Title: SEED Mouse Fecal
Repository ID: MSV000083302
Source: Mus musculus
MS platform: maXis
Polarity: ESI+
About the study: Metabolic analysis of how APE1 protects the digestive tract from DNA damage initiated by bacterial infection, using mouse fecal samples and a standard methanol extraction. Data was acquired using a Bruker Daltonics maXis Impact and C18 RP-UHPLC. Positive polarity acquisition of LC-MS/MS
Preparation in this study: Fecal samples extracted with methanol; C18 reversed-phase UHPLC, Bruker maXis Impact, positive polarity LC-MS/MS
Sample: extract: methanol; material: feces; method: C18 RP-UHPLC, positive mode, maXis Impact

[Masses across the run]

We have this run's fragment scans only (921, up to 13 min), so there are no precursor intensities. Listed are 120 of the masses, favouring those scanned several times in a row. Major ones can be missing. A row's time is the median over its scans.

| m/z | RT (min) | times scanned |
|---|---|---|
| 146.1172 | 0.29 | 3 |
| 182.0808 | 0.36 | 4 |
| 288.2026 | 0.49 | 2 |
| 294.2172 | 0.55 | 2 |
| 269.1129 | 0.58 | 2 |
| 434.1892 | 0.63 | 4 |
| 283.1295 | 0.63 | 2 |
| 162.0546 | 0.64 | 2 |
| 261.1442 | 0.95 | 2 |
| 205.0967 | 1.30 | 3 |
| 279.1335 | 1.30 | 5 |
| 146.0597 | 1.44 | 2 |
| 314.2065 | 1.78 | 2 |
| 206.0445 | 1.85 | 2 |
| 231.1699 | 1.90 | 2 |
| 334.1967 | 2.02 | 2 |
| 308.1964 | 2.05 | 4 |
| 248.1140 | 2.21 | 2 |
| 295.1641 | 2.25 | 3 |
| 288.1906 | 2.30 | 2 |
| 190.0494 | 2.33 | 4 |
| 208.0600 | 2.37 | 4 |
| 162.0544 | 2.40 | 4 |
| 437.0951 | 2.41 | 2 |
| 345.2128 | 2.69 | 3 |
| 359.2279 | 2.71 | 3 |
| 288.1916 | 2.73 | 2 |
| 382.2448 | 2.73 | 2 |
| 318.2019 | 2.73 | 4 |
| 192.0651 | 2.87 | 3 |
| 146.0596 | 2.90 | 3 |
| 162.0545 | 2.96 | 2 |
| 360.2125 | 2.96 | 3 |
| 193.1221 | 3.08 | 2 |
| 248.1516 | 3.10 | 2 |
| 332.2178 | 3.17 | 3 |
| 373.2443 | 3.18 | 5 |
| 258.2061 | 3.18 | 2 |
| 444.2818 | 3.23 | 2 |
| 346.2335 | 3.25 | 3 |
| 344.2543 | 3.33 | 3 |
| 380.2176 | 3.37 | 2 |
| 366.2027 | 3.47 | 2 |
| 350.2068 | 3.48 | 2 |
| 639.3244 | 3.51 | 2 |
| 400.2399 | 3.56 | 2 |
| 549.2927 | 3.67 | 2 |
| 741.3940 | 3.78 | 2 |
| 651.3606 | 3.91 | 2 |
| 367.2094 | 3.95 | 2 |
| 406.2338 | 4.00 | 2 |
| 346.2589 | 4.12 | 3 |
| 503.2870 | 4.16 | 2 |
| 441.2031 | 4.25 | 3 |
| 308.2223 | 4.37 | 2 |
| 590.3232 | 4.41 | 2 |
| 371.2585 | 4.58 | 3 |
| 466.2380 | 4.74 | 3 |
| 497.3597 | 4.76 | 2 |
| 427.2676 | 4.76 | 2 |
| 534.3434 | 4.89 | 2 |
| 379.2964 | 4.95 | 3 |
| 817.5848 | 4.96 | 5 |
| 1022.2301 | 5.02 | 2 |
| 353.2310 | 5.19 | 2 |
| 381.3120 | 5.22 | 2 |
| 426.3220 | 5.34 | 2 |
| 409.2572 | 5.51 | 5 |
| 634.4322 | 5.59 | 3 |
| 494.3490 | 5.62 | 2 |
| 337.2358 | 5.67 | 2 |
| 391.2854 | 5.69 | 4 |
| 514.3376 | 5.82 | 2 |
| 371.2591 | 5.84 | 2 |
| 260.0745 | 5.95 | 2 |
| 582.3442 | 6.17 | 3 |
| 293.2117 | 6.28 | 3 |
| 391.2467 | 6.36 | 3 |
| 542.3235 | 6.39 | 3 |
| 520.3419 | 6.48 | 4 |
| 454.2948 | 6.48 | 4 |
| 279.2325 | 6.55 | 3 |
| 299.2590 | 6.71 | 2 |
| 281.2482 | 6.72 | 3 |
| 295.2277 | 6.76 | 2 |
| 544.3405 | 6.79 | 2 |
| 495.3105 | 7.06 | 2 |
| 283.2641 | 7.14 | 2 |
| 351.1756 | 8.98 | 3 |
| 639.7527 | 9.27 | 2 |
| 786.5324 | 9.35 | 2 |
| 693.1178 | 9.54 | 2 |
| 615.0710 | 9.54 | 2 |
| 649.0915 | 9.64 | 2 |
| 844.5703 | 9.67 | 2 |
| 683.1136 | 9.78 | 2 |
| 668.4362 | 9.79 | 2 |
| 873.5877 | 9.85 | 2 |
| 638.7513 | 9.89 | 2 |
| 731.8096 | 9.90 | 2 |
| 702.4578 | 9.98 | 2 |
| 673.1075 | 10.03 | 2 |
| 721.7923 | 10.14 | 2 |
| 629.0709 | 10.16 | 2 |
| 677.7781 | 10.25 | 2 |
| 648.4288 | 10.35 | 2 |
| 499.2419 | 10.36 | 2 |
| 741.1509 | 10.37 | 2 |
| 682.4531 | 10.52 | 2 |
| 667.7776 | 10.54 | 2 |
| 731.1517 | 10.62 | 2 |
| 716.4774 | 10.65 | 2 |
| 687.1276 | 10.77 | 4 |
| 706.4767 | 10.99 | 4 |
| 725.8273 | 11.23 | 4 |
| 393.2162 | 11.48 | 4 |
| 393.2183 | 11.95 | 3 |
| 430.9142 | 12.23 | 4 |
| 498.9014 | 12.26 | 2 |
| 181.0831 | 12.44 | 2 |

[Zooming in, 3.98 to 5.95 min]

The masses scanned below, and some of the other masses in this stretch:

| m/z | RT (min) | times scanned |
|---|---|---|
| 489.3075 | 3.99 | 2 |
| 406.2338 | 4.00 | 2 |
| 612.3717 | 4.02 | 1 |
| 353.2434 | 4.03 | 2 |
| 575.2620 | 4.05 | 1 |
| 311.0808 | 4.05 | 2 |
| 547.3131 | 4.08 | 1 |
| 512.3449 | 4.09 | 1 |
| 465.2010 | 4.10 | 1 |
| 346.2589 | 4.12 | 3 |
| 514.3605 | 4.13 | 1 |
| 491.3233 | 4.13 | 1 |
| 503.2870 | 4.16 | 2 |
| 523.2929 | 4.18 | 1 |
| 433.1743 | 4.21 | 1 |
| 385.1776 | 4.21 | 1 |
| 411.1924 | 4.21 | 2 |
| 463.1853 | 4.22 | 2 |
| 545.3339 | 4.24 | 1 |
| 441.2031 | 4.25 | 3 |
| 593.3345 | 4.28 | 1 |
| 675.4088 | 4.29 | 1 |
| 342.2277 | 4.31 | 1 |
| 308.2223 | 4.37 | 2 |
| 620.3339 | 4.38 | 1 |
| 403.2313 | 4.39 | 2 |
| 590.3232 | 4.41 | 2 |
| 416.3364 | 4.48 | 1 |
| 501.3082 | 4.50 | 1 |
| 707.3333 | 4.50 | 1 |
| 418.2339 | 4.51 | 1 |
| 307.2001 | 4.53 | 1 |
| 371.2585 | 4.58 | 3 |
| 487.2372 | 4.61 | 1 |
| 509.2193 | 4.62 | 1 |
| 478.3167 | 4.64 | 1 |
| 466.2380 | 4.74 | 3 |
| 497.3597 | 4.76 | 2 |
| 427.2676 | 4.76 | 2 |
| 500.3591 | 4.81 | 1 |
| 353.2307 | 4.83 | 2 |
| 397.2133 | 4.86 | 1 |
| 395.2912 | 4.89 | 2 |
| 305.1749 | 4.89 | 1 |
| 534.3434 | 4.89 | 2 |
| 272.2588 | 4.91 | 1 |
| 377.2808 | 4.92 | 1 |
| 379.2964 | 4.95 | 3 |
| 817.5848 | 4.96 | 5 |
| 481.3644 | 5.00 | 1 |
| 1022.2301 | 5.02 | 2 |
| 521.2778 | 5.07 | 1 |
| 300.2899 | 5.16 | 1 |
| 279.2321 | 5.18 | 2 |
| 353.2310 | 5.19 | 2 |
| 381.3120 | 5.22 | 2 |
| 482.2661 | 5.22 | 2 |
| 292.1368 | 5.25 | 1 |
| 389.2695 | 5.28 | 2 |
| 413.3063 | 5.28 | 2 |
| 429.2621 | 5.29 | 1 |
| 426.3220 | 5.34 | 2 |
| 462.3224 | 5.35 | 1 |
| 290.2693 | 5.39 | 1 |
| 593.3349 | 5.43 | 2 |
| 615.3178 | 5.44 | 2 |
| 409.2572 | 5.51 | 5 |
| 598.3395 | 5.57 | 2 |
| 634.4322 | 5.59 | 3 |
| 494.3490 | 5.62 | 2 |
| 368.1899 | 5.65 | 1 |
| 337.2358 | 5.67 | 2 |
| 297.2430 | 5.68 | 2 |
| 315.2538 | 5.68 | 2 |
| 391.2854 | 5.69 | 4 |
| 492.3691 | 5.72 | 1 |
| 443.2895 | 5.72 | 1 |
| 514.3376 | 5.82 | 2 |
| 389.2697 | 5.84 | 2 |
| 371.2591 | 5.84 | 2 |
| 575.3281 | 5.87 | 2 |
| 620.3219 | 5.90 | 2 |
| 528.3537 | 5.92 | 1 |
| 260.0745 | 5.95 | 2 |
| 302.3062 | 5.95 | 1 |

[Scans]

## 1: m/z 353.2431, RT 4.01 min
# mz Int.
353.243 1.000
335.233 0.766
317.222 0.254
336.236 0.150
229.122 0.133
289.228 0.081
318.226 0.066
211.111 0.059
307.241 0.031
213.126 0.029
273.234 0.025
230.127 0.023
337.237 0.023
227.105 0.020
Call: C19H33N2O4+; most likely C19H32N2O4 as [M+H]+. No structure assigned.
Fragment ions: 353.243 C19H33N2O4+ precursor | 335.233 C19H31N2O3+ (loss of H2O) | 317.222 C19H29N2O2+ (loss of 2 H2O) | 289.228 C18H29N2O+ (loss of CH2O2 + H2O)

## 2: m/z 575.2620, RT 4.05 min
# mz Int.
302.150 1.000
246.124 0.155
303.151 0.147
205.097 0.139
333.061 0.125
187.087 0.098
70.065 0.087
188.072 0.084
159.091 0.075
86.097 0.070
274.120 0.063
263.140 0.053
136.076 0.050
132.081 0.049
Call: C30H35N6O6+; most likely C30H34N6O6 as [M+H]+. No structure assigned.
Possible structures for C30H34N6O6 [M+H]+ (probability): NC(CO)C(=O)NC(Cc1c[nH]c2ccccc12)C(=O)N1CCCC1C(=O)NC(Cc1c[nH]c2ccccc12)C(=O)O (in silico), p=18% | NC(Cc1c[nH]c2ccccc12)C(=O)NC(CO)C(=O)N1CCCC1C(=O)NC(Cc1c[nH]c2ccccc12)C(=O)O (in silico), p=5% | not listed, p=77%
Fragment ions: 333.061 C17H9N4O4+ | 302.150 C16H20N3O3+ | 263.140 C14H19N2O3+ | 246.124 C13H16N3O2+ | 205.097 C11H13N2O2+ | 188.072 C11H10NO2+ | 187.087 C11H11N2O+ | 159.091 C10H11N2+ | 136.076 C8H10NO+ | 132.081 C9H10N+ | 86.097 C5H12N+ | 70.065 C4H8N+

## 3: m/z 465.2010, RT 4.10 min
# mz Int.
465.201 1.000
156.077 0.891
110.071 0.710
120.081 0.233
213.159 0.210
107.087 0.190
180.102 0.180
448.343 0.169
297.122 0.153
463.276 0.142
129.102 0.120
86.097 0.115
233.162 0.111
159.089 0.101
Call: Best ion formula, uncertain: C24H30N2NaO6+. Another ion of the same compound would help confirm this.
Fragment ions: 465.201 C24H30N2NaO6+ precursor | 233.162 C12H22N2NaO+ | 180.102 C10H14NO2+ | 159.089 C8H12N2Na+ | 129.102 C6H13N2O+ | 120.081 C8H10N+ | 86.097 C5H12N+

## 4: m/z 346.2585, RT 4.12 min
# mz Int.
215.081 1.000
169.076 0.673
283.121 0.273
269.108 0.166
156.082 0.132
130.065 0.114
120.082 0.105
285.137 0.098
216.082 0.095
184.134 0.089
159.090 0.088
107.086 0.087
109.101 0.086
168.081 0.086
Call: Best ion formula, uncertain: C18H36NO5+. A better scan would help confirm this. Some main peaks are unassigned, so the spectrum may be mixed.

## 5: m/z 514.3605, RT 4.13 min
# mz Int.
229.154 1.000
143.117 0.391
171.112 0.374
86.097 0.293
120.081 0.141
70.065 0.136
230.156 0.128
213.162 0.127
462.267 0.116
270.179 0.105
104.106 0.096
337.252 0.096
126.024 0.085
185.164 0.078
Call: Best ion formula, uncertain: C25H48N5O6+.
Fragment ions: 270.179 C8H24N5O5+ | 229.154 C11H21N2O3+ | 185.164 C10H21N2O+ | 171.112 C8H15N2O2+ | 120.081 C8H10N+ | 104.106 C5H14NO+ | 86.097 C5H12N+ | 70.065 C4H8N+

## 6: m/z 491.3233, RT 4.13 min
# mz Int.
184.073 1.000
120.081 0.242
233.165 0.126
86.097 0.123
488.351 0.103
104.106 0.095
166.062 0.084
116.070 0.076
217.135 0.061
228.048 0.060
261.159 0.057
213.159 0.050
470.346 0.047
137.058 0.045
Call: A weak lead: SM 19:2;O2, C24H47N2O6P, [M+H]+.
Fragment ions: 261.159 C15H21N2O2+ | 233.165 C14H21N2O+ | 213.159 C11H21N2O2+ | 184.073 C5H15NO4P+ | 166.062 C5H13NO3P+ | 120.081 C8H10N+ | 116.070 C5H10NO2+ | 104.106 C5H14NO+ | 86.097 C5H12N+

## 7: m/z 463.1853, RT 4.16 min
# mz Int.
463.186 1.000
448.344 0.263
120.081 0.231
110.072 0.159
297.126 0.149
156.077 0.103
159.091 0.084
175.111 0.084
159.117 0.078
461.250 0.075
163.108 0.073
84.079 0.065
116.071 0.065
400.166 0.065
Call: Best ion formula, uncertain: C24H28N2NaO6+. Another ion of the same compound would help confirm this.
Fragment ions: 463.186 C24H28N2NaO6+ precursor | 175.111 C12H15O+ | 163.108 C6H15N2O3+ | 159.117 C12H15+ | 159.091 C10H11N2+ | 120.081 C8H10N+ | 116.071 C5H10NO2+

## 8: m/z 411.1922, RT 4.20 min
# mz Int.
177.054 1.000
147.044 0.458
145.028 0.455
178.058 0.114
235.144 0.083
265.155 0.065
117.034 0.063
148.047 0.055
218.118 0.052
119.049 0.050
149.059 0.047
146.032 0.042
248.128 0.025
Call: Likely COc1cc(C=CC(=O)NCCCCNC(=O)C=Cc2ccc(O)cc2)ccc1O (C23H26N2O5, [M+H]+).
Possible structures for C23H26N2O5 [M+H]+ (probability): COc1cc(C=CC(=O)NCCCCNC(=O)C=Cc2ccc(O)cc2)ccc1O, p=73% | Coumaroyl feruloylputrescine, COc1cc(C=CC(=O)N(CCCCN)C(=O)C=Cc2ccc(O)cc2)ccc1O, p=4% | not listed, p=23%
Fragment ions: 265.155 C14H21N2O3+ | 235.144 C13H19N2O2+ from *NCCCCNC(=O)C=Cc1ccc(O)cc1 | 218.118 C13H16NO2+ from *CCCCNC(=O)C=Cc1ccc(O)cc1 | 177.054 C10H9O3+ feruloyl acylium | 149.059 C9H9O2+ | 147.044 C9H7O2+ coumaroyl acylium | 145.028 C9H5O2+ | 119.049 C8H7O+ from *C=Cc1ccc(O)cc1 | 117.034 C8H5O+

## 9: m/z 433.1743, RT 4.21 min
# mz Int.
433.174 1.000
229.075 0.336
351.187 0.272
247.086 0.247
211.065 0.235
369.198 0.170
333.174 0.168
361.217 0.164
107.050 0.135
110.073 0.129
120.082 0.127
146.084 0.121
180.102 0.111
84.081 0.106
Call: Elutes with scan 8, and together they fit one molecule, C23H26N2O5, as [M+H]+ there and [M+Na]+ here. [M+Na]+ of C23H26N2O5; best candidate, uncertain: COc1cc(C=CC(=O)NCCCCNC(=O)C=Cc2ccc(O)cc2)ccc1O. Another ion of the same compound would help confirm this.
Fragment ions: 433.174 C23H26N2NaO5+ precursor | 333.174 C22H23NO2+• | 180.102 C10H14NO2+ | 146.084 C9H10N2+• | 120.082 C8H10N+ | 84.081 C5H10N+

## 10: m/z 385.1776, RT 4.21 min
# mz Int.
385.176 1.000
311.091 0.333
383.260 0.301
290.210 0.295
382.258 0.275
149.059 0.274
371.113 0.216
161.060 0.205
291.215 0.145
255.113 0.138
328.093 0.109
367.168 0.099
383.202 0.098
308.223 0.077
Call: Best ion formula, uncertain: C21H25N2O5+.

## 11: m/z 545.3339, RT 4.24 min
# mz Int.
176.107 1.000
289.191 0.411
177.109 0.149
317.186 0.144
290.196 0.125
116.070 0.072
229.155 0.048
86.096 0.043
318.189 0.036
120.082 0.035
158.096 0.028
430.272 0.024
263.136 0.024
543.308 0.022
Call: C29H45N4O6+; most likely C29H44N4O6 as [M+H]+. No structure assigned.
Fragment ions: 317.186 C18H25N2O3+ | 289.191 C17H25N2O2+ | 229.155 C11H21N2O3+ | 176.107 C11H14NO+ | 116.070 C5H10NO2+ | 86.096 C5H12N+

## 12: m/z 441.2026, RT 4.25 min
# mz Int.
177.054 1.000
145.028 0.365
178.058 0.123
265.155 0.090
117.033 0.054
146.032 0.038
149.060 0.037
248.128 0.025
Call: [M+H]+, C24H28N2O6, COc1cc(C=CC(=O)NCCCCNC(=O)C=Cc2ccc(O)c(OC)c2)ccc1O, Diferuloyl putrescine [level 2].
Fragment ions: 265.155 C14H21N2O3+ from *NCCCCNC(=O)C=Cc1ccc(O)c(OC)c1 | 248.128 C14H18NO3+ from *CCCCNC(=O)C=Cc1ccc(O)c(OC)c1 | 177.054 C10H9O3+ feruloyl acylium | 149.060 C9H9O2+ from *C=Cc1ccc(O)c(OC)c1 | 145.028 C9H5O2+ | 117.033 C8H5O+

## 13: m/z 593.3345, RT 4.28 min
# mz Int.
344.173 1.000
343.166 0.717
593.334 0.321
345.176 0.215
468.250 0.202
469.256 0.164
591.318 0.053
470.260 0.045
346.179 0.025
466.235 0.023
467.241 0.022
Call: C33H45N4O6+; most likely C33H44N4O6 as [M+H]+. No structure assigned. Likely class: Tetrapyrroles and derivatives.
Possible structures for C33H44N4O6 [M+H]+ (probability): CCC1=C(C)C(=O)NC1CC1=NC(=Cc2[nH]c(CC3NC(=O)C(CC)C3C)c(C)c2CCC(=O)O)C(CCC(=O)O)=C1C (in silico), p=12% | CCC=C(C)C(Cc1[nH]c(C=C2N=C(CC3NC(=O)C(C)=C3CC)C(C)=C2CCC(=O)O)c(CCC(=O)O)c1C)NC=O, p=4% | not listed, p=84%
Fragment ions: 593.334 C33H45N4O6+ precursor | 469.256 C28H37O6+ | 468.250 C26H34N3O5+ | 344.173 C19H24N2O4+• | 343.166 C19H23N2O4+

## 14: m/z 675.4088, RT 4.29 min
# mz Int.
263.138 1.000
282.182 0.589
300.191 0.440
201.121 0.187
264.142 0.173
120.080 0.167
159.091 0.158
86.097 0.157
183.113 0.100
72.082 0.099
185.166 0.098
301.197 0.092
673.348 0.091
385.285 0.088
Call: C34H55N6O8+; most likely C34H54N6O8 as [M+H]+. No structure assigned.
Fragment ions: 385.285 C24H37N2O2+ | 300.191 C14H26N3O4+ | 263.138 C14H19N2O3+ | 185.166 C10H21N2O+ | 183.113 C9H15N2O2+ | 159.091 C10H11N2+ | 120.080 C8H10N+ | 86.097 C5H12N+ | 72.082 C4H10N+

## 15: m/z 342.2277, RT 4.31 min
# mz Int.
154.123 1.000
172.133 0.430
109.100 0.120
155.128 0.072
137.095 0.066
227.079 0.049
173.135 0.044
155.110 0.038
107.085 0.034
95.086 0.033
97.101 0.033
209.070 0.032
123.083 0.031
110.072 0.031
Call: C18H32NO5+; most likely C18H31NO5 as [M+H]+. No structure assigned.
Possible structures for C18H31NO5 [M+H]+ (probability): O=C(O)CCCCCCCC(=O)NCC1(CC(=O)O)CCCCC1 (in silico), p=12% | not listed, p=88%
Fragment ions: 172.133 C9H18NO2+ | 154.123 C9H16NO+ | 137.095 C9H13O+ | 109.100 C8H13+

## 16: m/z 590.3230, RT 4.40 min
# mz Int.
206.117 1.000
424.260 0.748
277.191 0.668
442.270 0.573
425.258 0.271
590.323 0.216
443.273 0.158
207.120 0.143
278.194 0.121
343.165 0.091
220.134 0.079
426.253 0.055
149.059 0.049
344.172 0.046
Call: C34H44N3O6+; most likely C34H43N3O6 as [M+H]+. No structure assigned. A better scan would help confirm this.
Possible structures for C34H43N3O6 [M+H]+ (probability): O=C(CCc1ccc(O)cc1)NCCCCN(CCCNC(=O)CCc1ccc(O)cc1)C(=O)CCc1ccc(O)cc1 (in silico), p=16% | not listed, p=84%
Fragment ions: 442.270 C25H36N3O4+ | 426.253 C28H32N3O+ | 425.258 C29H33N2O+ | 424.260 C25H34N3O3+ | 343.165 C19H23N2O4+ | 277.191 C16H25N2O2+ | 220.134 C13H18NO2+ | 206.117 C12H16NO2+ | 149.059 C9H9O2+

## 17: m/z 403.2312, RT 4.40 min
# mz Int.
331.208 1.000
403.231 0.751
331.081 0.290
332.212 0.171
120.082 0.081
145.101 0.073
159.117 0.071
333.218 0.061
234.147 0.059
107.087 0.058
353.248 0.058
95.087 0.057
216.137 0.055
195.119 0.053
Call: C18H36NaO8+; most likely C18H36O8 as [M+Na]+. No structure assigned. A better scan would help confirm this.
Possible structures for C18H36O8 [M+Na]+ (probability): CC(O)COC(C)COC(C)COC(C)COC(C)COCCC(=O)O, p=23% | CCC(C)COCCOCCOCCOCCOCCOCCC(=O)O, p=9% | not listed, p=68%
Fragment ions: 403.231 C18H36NaO8+ precursor | 331.208 C15H32NaO6+ (loss of C3H4O2) | 159.117 C12H15+ | 145.101 C11H13+ | 95.087 C7H11+

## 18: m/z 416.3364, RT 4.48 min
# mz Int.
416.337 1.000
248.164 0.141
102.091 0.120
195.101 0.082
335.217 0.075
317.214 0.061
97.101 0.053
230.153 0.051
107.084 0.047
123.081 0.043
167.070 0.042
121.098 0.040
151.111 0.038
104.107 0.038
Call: Low-mass fragments fit 104.107 C5H14NO+, 97.101 C7H13+. Formula candidates: C23H46NO5+, score 0.23. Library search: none.

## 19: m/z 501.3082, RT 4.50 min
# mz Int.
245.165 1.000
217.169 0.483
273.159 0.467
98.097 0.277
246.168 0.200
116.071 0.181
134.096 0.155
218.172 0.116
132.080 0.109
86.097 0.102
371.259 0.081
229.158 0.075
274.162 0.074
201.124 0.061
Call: Low-mass fragments fit 134.096 C9H12N+, 132.080 C9H10N+, 116.071 C5H10NO2+, 98.097 C6H12N+, 86.097 C5H12N+. No confident formula. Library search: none.

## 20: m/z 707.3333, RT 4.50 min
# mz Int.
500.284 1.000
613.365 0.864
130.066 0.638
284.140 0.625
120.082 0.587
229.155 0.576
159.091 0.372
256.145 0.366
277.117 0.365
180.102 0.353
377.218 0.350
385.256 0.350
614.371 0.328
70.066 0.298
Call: Low-mass fragments fit 159.091 C10H11N2+, 130.066 C9H8N+, 120.082 C8H10N+, 70.066 C4H8N+. No confident formula. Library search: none.

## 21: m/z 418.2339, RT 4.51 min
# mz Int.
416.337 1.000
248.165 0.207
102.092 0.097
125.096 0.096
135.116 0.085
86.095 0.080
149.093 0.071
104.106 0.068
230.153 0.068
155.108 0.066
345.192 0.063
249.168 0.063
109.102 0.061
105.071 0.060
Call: Low-mass fragments fit 155.108 C9H15O2+, 109.102 C8H13+, 105.071 C8H9+, 104.106 C5H14NO+. No confident formula. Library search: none.

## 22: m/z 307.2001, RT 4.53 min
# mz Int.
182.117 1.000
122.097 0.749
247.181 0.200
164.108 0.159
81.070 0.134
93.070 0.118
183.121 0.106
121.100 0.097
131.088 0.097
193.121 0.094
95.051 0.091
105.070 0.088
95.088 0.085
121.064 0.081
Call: Best ion formula, uncertain: C17H27N2O3+.
Fragment ions: 247.181 C15H23N2O+ (loss of C2H4O2) | 182.117 C10H16NO2+ | 122.097 C8H12N+ | 105.070 C8H9+ | 93.070 C7H9+ | 81.070 C6H9+

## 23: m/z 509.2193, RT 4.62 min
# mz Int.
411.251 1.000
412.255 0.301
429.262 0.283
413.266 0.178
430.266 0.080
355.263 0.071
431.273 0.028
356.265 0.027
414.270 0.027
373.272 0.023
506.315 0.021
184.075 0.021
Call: C24H38NaO8S+; most likely C24H38O8S as [M+Na]+. No structure assigned.
Possible structures for C24H38O8S [M+Na]+ (probability): CC(CCC(=O)O)C1CCC2C3C(O)CC4CC(OS(=O)(=O)O)CCC4(C)C3CC(=O)C12C (in silico), p=13% | CC(CCC(=O)O)C1CCC2C3C(OS(=O)(=O)O)CC4CC(=O)CCC4(C)C3CC(O)C12C, p=13% | CC(CCC(=O)O)C1CCC2C3C(=O)CC4CC(O)CCC4(C)C3CC(OS(=O)(=O)O)C12C (in silico), p=3% | not listed, p=71%
Fragment ions: 429.262 C24H38NaO5+ (loss of SO3) | 413.266 C24H38NaO4+ (loss of O4S) | 411.251 C24H36NaO4+ (loss of H2O4S) | 355.263 C22H36NaO2+

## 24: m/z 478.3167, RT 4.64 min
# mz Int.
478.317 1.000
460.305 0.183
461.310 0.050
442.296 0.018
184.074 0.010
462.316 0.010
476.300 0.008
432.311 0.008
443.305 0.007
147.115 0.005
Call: C27H44NO6+; most likely C27H43NO6 as [M+H]+. No structure assigned.
Possible structures for C27H43NO6 [M+H]+ (probability): Pingbeimine C, CC1CCC2N(C1)CC1C(C(O)CC3(O)C1CC1C3C(O)C(=O)C3CC(O)CCC31C)C2(C)O, p=23% | CC1CCC2N(C1)CC1CC3CC4C(C(O)C(=O)C5CC(O)CCC54C)C3(O)C(O)C1C2(C)O, p=4% | not listed, p=73%
Fragment ions: 478.317 C27H44NO6+ precursor | 460.305 C27H42NO5+ (loss of H2O) | 442.296 C27H40NO4+ (loss of 2 H2O) | 432.311 C26H42NO4+ (loss of CH2O2)

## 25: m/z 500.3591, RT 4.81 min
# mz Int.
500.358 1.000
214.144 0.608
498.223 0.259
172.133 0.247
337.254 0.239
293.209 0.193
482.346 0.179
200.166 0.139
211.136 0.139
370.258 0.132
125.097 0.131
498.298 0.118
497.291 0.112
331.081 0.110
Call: Best ion formula, uncertain: C27H50NO7+.
Fragment ions: 500.358 C27H50NO7+ precursor | 482.346 C27H48NO6+ (loss of H2O) | 370.258 C20H36NO5+ | 337.254 C24H33O+ | 293.209 C18H29O3+ | 214.144 C11H20NO3+ | 211.136 C15H17N+• | 200.166 C11H22NO2+ | 172.133 C9H18NO2+ | 125.097 C8H13O+

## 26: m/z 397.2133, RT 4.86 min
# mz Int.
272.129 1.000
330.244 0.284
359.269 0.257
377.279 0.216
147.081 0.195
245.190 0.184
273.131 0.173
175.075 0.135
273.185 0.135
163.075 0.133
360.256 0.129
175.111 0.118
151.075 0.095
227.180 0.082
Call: Formula candidates: C23H29N2O4+, score 0.10. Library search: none.

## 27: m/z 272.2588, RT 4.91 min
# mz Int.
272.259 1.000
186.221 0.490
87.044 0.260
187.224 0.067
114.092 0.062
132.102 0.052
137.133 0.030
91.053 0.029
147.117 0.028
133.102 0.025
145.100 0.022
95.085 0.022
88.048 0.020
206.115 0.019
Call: Likely 3-carboxypropyl-decyl-dimethylazanium, CCCCCCCCCC[N+](C)(C)CCCC(=O)O or a close isomer (C16H34NO2, [M]+).
Fragment ions: 272.259 C16H34NO2+ precursor | 186.221 C12H28N+ (loss of C4H6O2) | 147.117 C11H15+ | 137.133 C10H17+ | 133.102 C10H13+ | 132.102 C6H14NO2+ | 114.092 C6H12NO+ | 95.085 C7H11+ | 91.053 C7H7+ | 87.044 C4H7O2+

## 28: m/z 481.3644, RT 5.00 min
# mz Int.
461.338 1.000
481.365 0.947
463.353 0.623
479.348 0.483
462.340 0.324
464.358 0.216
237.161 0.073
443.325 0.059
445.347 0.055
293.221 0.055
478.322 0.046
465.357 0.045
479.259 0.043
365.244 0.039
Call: Neutral losses: H2O to 463.353. Formula candidates: C27H49N2O5+, score 0.90. The first would be C27H48N2O5 as [M+H]+. Assuming C27H49N2O5+: fragment formulas: 463.353 C27H47N2O4+, 293.221 C17H29N2O2+, 237.161 C13H21N2O2+. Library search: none.

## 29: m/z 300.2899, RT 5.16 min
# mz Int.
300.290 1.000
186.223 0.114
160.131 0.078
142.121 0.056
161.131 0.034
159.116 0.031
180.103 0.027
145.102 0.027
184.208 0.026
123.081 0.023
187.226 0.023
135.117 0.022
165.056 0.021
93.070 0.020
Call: Low-mass fragments fit 93.070 C7H9+. No confident formula. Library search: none.

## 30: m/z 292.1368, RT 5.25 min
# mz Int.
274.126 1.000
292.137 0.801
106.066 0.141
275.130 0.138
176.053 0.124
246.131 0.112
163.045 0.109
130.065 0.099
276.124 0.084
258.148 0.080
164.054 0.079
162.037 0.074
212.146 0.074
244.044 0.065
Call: C16H22NO2S+; most likely C16H21NO2S as [M+H]+. No structure assigned.
Fragment ions: 292.137 C16H22NO2S+ precursor | 274.126 C16H20NOS+ (loss of H2O) | 258.148 C16H20NO2+ (loss of H2S) | 246.131 C15H20NS+ (loss of CH2O2) | 176.053 C10H10NS+ | 164.054 C9H10NS+ | 163.045 C9H9NS+• | 162.037 C9H8NS+ | 130.065 C9H8N+ | 106.066 C7H8N+

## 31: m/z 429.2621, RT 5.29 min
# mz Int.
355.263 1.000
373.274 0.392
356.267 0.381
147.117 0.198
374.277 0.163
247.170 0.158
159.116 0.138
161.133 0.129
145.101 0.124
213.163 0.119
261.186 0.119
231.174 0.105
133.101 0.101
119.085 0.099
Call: Level 3: related to the [M+Na]+ ion of cholic acid, CC(CCC(=O)O)C1CCC2C3C(O)CC4CC(O)CCC4(C)C3CC(O)C12C, with -H2 (-2.0157 Da). (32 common, 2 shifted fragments) Likely C24H38O5, observed as [M+Na]+. Reads as two fewer hydrogens (one more ring or double bond). Treat the relationship as a lead only.
Fragment ions: 261.186 C17H25O2+ | 247.170 C16H23O2+ | 231.174 C16H23O+ | 161.133 C12H17+ | 159.116 C12H15+ | 147.117 C11H15+ | 145.101 C11H13+ | 133.101 C10H13+ | 119.085 C9H11+

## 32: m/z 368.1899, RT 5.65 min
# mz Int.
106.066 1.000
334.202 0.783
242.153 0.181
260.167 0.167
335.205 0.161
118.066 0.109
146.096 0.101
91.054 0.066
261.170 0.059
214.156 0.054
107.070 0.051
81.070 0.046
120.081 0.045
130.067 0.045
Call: Neutral losses: H2S to 334.202. Formula candidates: C19H30NO4S+, score 0.63. The first would be C19H29NO4S as [M+H]+. Assuming C19H30NO4S+: assigned ions: 334.202 C19H28NO4+, 260.167 C13H26NO2S+, 242.153 C16H20NO+, 146.096 C10H12N+, 120.081 C8H10N+, 118.066 C8H8N+, 106.066 C7H8N+, 91.054 C7H7+, 81.070 C6H9+. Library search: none.

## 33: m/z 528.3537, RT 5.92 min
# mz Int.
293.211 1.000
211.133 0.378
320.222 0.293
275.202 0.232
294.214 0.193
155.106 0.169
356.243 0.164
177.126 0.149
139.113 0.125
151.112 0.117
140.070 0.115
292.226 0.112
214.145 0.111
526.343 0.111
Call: Low-mass fragments fit 139.113 C9H15O+. No confident formula. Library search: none.

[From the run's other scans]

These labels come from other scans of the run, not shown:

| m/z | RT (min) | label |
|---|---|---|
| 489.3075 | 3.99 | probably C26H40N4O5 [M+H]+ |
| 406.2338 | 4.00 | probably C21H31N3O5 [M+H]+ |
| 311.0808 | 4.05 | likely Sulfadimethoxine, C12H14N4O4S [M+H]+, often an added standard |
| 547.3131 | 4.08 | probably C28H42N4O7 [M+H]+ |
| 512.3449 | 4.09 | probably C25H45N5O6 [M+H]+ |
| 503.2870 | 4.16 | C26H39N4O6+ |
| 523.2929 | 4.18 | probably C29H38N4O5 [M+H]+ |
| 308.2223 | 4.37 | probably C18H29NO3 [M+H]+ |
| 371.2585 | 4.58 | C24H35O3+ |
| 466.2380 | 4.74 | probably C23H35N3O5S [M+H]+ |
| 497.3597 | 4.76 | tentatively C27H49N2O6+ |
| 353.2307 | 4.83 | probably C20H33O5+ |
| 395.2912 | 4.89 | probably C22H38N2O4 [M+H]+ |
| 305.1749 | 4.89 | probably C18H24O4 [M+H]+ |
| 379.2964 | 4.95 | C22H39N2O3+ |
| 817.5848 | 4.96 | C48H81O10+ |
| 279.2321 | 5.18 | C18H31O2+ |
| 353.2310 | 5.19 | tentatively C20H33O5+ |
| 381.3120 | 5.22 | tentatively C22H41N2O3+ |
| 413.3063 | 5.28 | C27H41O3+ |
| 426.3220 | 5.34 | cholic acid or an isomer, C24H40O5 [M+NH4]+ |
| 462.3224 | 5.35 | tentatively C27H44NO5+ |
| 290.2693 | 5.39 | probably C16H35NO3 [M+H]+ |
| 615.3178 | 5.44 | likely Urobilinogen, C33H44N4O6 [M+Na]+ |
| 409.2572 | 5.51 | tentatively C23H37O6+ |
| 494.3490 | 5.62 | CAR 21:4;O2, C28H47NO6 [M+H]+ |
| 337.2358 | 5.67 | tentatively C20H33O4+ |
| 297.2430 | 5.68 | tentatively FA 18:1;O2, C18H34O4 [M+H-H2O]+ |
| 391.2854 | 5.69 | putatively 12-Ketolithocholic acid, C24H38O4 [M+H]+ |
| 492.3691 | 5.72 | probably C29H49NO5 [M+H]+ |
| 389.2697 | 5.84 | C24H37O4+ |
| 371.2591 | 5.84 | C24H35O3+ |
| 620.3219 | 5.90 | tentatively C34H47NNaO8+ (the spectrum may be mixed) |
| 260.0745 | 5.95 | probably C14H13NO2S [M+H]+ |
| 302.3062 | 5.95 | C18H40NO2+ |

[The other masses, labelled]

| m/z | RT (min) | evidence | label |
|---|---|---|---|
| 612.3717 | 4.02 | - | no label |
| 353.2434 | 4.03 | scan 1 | probably C19H32N2O4 [M+H]+ |
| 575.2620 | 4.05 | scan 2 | probably C30H34N6O6 [M+H]+ |
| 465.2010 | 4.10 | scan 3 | tentatively C24H30N2NaO6+ |
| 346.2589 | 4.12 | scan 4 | tentatively C18H36NO5+ (the spectrum may be mixed) |
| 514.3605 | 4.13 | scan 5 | tentatively C25H48N5O6+ |
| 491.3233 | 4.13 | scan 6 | tentatively SM 19:2;O2, C24H47N2O6P [M+H]+ |
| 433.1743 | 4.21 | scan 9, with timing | probably [M+Na]+ of the molecule that gives 411.1924 (C23H26N2O5) |
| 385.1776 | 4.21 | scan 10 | tentatively C21H25N2O5+ |
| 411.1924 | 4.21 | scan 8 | likely COc1cc(C=CC(=O)NCCCCNC(=O)C=Cc2ccc(O)cc2)ccc1O, C23H26N2O5 [M+H]+ |
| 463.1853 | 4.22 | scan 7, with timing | probably [M+Na]+ of the molecule that gives 441.2031 (putatively Diferuloyl putrescine) |
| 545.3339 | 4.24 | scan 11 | probably C29H44N4O6 [M+H]+ |
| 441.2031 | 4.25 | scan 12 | putatively Diferuloyl putrescine, C24H28N2O6 [M+H]+ |
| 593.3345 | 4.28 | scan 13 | probably C33H44N4O6 [M+H]+ |
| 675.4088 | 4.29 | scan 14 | probably C34H54N6O8 [M+H]+ |
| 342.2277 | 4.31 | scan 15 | probably C18H31NO5 [M+H]+ |
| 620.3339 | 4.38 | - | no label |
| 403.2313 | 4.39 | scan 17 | probably C18H36O8 [M+Na]+ |
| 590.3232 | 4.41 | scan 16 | probably C34H43N3O6 [M+H]+ |
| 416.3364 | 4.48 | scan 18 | no label |
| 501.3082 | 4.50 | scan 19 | no label |
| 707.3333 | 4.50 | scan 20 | no label |
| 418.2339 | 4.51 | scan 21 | no label |
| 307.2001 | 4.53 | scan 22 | tentatively C17H27N2O3+ |
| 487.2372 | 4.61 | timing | probably [M+H]+ of the molecule that gives 509.2193 (C24H38O8S) |
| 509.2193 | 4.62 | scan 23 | probably C24H38O8S [M+Na]+ |
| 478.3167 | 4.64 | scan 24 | probably C27H43NO6 [M+H]+ |
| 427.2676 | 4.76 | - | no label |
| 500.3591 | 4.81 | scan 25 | tentatively C27H50NO7+ |
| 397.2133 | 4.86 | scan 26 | no label |
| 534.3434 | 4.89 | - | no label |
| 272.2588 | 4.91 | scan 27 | likely 3-carboxypropyl-decyl-dimethylazanium or an isomer, C16H34NO2 [M]+, usually a lab contaminant |
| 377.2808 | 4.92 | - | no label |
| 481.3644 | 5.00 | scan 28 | no label |
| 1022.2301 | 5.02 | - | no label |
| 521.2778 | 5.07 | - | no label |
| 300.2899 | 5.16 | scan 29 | no label |
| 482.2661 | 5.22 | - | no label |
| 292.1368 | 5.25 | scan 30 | probably C16H21NO2S [M+H]+ |
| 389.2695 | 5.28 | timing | probably [M+H-H2O]+ of the molecule that gives 429.2621 (C24H38O5) |
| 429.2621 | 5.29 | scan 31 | probably C24H38O5 [M+Na]+ |
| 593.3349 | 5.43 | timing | probably [M+H]+ of the molecule that gives 615.3178 (likely Urobilinogen) |
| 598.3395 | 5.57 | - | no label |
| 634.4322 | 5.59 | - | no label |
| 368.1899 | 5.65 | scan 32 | no label |
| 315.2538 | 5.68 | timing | probably [M+H]+ of the molecule that gives 297.2430 (tentatively FA 18:1;O2) |
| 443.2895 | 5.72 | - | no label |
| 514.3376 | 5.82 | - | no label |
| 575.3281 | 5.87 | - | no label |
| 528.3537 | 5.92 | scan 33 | no label |

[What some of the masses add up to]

- At 4.21 min, 2 masses probably come from one molecule, likely COc1cc(C=CC(=O)NCCCCNC(=O)C=Cc2ccc(O)cc2)ccc1O (C23H26N2O5): 411.1924 [M+H]+ and 433.1743 [M+Na]+.
- At 4.25 min, 2 masses probably come from one molecule, putatively Diferuloyl putrescine (C24H28N2O6): 441.2031 [M+H]+ and 463.1853 [M+Na]+.
- At 4.62 min, 2 masses probably come from one molecule, C24H38O8S: 509.2193 [M+Na]+ and 487.2372 [M+H]+.
- At 5.29 min, 2 masses probably come from one molecule, C24H38O5: 429.2621 [M+Na]+ and 389.2695 [M+H-H2O]+.
- At 5.44 min, 2 masses probably come from one molecule, likely Urobilinogen (C33H44N4O6): 615.3178 [M+Na]+ and 593.3349 [M+H]+.
- At 5.68 min, 2 masses probably come from one molecule, tentatively FA 18:1;O2 (C18H34O4): 297.2430 [M+H-H2O]+ and 315.2538 [M+H]+.